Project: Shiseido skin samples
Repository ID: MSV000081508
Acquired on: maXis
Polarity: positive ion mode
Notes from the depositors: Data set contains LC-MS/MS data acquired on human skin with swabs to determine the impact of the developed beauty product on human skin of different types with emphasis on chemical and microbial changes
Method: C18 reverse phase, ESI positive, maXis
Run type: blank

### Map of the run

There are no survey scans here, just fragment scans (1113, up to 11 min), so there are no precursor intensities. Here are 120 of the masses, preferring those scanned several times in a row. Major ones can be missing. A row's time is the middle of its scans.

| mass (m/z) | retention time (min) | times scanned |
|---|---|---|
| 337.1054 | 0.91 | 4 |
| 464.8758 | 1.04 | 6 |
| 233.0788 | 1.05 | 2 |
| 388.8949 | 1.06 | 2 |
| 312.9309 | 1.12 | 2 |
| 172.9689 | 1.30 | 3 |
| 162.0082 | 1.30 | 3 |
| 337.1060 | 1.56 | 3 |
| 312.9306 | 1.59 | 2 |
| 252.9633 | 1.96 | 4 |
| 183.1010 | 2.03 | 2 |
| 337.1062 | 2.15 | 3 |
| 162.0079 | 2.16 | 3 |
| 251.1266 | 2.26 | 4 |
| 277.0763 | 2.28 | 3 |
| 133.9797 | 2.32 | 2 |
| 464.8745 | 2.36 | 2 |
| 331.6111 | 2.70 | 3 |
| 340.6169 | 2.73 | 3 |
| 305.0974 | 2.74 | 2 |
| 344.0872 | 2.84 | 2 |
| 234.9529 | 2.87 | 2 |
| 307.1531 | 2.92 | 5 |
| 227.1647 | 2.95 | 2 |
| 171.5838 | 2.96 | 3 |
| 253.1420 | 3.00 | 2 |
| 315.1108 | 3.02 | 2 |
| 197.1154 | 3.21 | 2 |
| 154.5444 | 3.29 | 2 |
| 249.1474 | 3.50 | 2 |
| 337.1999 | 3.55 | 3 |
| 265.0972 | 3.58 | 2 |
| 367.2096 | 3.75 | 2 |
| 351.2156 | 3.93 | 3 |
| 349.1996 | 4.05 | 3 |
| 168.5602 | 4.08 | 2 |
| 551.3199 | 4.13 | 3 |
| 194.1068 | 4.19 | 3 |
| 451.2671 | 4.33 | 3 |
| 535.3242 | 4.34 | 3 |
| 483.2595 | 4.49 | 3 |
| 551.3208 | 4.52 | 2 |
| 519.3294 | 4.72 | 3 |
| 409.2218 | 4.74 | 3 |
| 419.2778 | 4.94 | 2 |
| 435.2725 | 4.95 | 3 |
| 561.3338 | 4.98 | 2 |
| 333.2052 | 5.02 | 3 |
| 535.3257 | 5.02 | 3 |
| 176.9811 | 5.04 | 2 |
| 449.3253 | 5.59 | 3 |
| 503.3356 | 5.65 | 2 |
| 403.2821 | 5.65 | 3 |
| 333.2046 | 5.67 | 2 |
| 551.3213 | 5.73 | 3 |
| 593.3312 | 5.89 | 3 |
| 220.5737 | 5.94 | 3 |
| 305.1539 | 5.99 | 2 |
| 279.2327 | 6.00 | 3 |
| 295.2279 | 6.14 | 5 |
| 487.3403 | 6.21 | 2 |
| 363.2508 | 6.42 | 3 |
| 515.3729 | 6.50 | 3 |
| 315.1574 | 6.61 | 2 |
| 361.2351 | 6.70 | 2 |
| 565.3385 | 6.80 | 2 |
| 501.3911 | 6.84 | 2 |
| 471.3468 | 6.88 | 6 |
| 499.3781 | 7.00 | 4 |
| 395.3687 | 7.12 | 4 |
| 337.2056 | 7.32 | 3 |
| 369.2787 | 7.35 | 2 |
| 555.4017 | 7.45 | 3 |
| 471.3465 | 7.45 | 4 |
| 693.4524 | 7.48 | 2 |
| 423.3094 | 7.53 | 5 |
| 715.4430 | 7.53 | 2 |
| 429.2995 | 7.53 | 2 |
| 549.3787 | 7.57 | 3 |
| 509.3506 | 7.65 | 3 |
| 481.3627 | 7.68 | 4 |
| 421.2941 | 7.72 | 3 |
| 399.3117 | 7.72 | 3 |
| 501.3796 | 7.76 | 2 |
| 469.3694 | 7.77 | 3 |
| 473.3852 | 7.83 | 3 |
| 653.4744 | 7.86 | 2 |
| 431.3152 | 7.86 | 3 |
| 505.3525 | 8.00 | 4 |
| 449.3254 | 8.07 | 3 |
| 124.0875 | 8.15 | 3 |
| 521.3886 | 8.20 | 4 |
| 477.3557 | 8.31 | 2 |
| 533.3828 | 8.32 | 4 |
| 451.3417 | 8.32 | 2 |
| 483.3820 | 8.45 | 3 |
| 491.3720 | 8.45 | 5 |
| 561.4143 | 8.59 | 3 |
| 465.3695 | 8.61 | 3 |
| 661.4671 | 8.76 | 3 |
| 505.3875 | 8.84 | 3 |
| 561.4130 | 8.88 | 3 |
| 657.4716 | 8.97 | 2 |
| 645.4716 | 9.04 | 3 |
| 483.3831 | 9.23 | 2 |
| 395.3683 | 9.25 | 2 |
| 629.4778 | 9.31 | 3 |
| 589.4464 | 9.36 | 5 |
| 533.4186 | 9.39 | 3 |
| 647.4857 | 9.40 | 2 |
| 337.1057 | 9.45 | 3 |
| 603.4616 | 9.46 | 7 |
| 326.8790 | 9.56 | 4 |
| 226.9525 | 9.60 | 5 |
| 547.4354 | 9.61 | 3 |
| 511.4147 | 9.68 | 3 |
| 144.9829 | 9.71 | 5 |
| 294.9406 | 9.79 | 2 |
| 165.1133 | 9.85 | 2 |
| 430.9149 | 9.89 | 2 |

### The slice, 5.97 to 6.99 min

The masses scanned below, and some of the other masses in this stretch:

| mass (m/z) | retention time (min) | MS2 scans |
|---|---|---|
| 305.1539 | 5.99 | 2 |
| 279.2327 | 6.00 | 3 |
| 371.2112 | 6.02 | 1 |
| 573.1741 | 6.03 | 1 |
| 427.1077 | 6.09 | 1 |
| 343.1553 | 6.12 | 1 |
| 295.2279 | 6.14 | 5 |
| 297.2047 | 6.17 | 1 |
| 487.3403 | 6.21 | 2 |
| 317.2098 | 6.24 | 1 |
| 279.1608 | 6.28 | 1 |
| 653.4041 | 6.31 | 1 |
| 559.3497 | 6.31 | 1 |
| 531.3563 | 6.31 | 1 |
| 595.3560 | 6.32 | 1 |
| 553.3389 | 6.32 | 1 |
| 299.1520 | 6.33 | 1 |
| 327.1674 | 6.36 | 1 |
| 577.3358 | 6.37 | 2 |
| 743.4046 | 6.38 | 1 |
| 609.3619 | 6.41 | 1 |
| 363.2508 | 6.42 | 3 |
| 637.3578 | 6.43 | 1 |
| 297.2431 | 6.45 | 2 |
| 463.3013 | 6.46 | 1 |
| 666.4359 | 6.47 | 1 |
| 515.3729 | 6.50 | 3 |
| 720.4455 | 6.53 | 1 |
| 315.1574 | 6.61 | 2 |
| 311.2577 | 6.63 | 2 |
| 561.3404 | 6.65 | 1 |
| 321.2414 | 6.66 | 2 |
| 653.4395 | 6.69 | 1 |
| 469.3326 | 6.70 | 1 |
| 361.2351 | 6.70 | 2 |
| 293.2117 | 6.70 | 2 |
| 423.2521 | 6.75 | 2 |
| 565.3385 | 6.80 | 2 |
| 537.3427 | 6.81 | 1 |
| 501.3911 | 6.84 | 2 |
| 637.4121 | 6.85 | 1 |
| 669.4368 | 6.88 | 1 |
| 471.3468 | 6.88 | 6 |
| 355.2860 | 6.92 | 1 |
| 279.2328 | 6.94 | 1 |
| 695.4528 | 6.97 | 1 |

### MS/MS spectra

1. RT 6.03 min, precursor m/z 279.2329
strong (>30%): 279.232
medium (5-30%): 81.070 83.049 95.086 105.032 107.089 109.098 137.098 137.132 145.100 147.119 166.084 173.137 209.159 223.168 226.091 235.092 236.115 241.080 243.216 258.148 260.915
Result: The ion is C18H31O2+.

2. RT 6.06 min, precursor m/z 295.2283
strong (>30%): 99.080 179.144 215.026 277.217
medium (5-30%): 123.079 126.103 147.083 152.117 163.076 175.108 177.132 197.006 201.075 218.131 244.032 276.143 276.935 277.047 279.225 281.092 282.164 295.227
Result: Ion formula probably C18H31O3+. Some main peaks are unassigned, so the spectrum may be mixed.

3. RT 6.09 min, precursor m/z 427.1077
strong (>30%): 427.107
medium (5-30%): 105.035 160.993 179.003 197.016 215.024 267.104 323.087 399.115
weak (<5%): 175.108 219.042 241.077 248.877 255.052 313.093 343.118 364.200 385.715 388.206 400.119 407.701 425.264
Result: Neutral losses: CO to 399.115. Formula: undetermined. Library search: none.

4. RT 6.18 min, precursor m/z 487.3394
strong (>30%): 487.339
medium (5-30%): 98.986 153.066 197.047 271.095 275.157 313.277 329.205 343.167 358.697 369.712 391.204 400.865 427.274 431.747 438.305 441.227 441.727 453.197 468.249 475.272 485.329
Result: Ion formula probably C30H47O5+. This scan alone may not settle the call.

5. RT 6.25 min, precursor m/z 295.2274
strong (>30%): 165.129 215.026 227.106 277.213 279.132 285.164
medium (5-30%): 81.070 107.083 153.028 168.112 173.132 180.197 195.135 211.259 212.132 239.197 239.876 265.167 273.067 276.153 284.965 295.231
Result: The ion is C18H31O3+. This scan alone may not settle the call. Some main peaks are unassigned, so the spectrum may be mixed.

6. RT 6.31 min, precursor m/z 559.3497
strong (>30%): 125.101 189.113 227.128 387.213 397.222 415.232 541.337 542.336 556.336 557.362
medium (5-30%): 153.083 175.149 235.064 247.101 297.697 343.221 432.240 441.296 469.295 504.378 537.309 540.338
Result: Neutral losses: H2O to 541.337. Formula: undetermined. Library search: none.

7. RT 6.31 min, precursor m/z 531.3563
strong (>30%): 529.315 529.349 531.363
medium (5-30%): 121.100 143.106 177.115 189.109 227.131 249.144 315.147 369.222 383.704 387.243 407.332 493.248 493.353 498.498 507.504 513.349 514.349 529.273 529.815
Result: Neutral losses: H2O to 513.349. Formula: undetermined. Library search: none.

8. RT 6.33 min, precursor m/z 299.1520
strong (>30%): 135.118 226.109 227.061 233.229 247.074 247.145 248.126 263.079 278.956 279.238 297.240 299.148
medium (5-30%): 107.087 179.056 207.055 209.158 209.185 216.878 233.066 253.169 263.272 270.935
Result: Low-mass fragments fit 135.118 C10H15+, 107.087 C8H11+. Formula: undetermined. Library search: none.

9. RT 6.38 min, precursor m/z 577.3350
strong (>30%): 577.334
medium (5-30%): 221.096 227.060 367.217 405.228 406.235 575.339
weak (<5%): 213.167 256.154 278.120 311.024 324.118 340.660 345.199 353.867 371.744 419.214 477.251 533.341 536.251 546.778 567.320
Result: Neutral losses: CO2 to 533.341. Formula: undetermined. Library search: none.

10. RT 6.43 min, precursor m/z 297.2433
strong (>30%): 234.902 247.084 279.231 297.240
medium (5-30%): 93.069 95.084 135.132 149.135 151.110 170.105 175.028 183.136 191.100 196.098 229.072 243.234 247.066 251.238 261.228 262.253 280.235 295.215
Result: The ion is C18H33O3+. Some main peaks are unassigned, so the spectrum may be mixed.

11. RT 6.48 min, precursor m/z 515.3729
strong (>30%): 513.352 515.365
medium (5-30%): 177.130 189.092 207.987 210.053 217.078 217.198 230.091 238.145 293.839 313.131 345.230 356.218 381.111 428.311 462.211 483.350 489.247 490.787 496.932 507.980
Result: Neutral losses: CH4O to 483.350. Formula: undetermined. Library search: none.

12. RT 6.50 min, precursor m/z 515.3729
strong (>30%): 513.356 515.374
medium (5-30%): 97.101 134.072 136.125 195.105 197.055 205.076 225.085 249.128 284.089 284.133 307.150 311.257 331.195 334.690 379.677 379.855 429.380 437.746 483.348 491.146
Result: Neutral losses: CH4O to 483.348. Low-mass fragments fit 97.101 C7H13+. Formula: undetermined. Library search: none.

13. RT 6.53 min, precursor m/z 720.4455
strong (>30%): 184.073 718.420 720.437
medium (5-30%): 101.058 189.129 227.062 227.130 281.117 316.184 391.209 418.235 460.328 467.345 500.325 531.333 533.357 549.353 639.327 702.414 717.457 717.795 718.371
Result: Tentatively the lipid PC 28:3;O3 (C36H66NO11P, [M+H]+).
Peak formulas, by exact mass: 720.437 C36H67NO11P+ precursor; 549.353 C28H54O8P+; 533.357 C28H54O7P+; 531.333 C24H52O10P+; 500.325 C26H46NO8+; 460.328 C24H46NO7+; 418.235 C20H37NO6P+; 227.130 C12H19O4+; 189.129 C13H17O+; 184.073 C5H15NO4P+; 101.058 C5H9O2+

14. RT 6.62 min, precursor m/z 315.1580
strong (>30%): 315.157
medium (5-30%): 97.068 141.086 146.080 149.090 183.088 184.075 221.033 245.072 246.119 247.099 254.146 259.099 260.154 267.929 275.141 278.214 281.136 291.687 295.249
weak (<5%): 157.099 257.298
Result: Low-mass fragments fit 149.090 C5H13N2O3+. Formula: undetermined. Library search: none.

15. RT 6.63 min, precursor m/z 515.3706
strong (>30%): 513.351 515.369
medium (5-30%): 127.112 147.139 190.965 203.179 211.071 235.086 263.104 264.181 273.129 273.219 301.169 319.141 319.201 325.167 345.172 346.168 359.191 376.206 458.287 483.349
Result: Low-mass fragments fit 147.139 C8H19O2+. Formula: undetermined. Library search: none.

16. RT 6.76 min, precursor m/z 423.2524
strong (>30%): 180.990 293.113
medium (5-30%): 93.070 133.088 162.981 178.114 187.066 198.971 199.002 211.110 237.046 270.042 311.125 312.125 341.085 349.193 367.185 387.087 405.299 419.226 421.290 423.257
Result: Likely dibutyl 2-dibutoxyphosphorylbutanedioate, CCCCOC(=O)CC(C(=O)OCCCC)P(=O)(OCCCC)OCCCC (C20H39O7P, [M+H]+). This scan alone may not settle the call.
Peak formulas, by exact mass: 367.185 C16H32O7P+ loss of C4H8; 311.125 C12H24O7P+; 293.113 C12H22O6P+; 180.990 C4H6O6P+; 162.981 C4H4O5P+; 93.070 C7H9+
Ranked candidates for C20H39O7P [M+H]+: dibutyl 2-dibutoxyphosphorylbutanedioate, CCCCOC(=O)CC(C(=O)OCCCC)P(=O)(OCCCC)OCCCC (0.71); not listed (0.29)

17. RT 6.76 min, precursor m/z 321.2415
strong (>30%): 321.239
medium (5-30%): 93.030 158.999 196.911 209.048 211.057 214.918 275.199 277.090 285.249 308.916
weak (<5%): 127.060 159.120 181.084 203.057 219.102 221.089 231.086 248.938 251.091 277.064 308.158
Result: Ion formula probably C18H34NaO3+. Another ion of the same compound would help confirm this.

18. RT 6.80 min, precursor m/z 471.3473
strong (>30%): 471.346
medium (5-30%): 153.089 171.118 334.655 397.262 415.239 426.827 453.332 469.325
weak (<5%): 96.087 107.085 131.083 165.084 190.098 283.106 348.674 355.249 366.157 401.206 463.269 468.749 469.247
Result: Ion formula probably C30H47O4+.

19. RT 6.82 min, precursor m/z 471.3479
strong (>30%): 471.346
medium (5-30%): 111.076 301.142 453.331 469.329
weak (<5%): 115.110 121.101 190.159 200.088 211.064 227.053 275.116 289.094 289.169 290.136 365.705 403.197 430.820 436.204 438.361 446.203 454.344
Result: Ion formula probably C30H47O4+. This scan alone may not settle the call.

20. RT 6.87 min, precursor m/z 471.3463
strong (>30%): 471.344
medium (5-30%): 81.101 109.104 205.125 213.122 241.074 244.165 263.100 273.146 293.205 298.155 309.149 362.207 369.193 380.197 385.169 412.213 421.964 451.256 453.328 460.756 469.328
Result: Ion formula probably C30H47O4+. This scan alone may not settle the call.

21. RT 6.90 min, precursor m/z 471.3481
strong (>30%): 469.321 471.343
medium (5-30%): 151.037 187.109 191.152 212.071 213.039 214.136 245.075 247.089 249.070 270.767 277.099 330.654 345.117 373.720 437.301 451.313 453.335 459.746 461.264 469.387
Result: Ion formula probably C30H47O4+. This scan alone may not settle the call.

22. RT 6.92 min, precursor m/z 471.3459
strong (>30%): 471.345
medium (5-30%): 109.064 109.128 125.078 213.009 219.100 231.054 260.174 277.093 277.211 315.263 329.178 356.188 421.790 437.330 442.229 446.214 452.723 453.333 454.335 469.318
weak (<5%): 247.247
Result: Ion formula probably C30H47O4+. This scan alone may not settle the call.

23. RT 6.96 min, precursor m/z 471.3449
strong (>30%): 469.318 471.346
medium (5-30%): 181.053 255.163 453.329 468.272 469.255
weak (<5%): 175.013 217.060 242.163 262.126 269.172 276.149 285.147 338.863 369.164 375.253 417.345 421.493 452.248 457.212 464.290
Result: Ion formula probably C30H47O4+. This scan alone may not settle the call.

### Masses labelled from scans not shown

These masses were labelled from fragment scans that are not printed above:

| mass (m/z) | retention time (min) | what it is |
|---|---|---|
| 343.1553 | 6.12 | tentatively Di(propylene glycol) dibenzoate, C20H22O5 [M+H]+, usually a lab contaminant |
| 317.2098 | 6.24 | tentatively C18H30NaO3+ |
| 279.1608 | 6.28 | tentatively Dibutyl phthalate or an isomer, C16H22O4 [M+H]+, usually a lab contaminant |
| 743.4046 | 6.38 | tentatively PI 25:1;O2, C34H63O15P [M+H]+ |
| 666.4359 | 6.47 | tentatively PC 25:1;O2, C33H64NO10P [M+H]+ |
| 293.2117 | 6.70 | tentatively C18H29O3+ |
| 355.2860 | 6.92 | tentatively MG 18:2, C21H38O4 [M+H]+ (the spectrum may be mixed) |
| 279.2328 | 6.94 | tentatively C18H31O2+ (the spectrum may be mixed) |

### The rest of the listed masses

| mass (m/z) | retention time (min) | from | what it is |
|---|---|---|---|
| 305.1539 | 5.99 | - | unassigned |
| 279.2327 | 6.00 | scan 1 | probably C18H31O2+ |
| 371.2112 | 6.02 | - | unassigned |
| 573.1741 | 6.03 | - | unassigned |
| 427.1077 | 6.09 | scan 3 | unassigned |
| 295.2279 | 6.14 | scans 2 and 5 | tentatively C18H31O3+ (the spectrum may be mixed) |
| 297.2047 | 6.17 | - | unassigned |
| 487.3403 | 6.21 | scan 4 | tentatively C30H47O5+ |
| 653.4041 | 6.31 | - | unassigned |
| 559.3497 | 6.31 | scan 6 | unassigned |
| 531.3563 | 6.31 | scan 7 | unassigned |
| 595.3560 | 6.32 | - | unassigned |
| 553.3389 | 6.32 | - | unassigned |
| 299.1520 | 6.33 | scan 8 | unassigned |
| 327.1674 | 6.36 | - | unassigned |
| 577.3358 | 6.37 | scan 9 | unassigned |
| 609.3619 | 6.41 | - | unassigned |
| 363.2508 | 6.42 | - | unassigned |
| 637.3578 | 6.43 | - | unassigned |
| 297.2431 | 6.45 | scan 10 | probably C18H33O3+ (the spectrum may be mixed) |
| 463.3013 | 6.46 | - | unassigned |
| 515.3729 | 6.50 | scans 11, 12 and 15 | unassigned |
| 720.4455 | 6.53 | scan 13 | tentatively PC 28:3;O3, C36H66NO11P [M+H]+ |
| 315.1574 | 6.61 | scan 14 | unassigned |
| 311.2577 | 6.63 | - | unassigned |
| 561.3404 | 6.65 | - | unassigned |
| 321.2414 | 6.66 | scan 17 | tentatively C18H34NaO3+ |
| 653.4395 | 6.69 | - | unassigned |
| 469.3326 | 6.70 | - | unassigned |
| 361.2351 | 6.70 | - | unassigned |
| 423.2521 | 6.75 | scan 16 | likely dibutyl 2-dibutoxyphosphorylbutanedioate, C20H39O7P [M+H]+, usually a lab contaminant |
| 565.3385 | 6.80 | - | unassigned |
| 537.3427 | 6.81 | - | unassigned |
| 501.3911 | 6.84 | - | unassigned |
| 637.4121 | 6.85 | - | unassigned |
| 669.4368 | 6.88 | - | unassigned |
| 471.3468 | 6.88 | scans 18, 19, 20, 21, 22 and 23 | tentatively C30H47O4+ |
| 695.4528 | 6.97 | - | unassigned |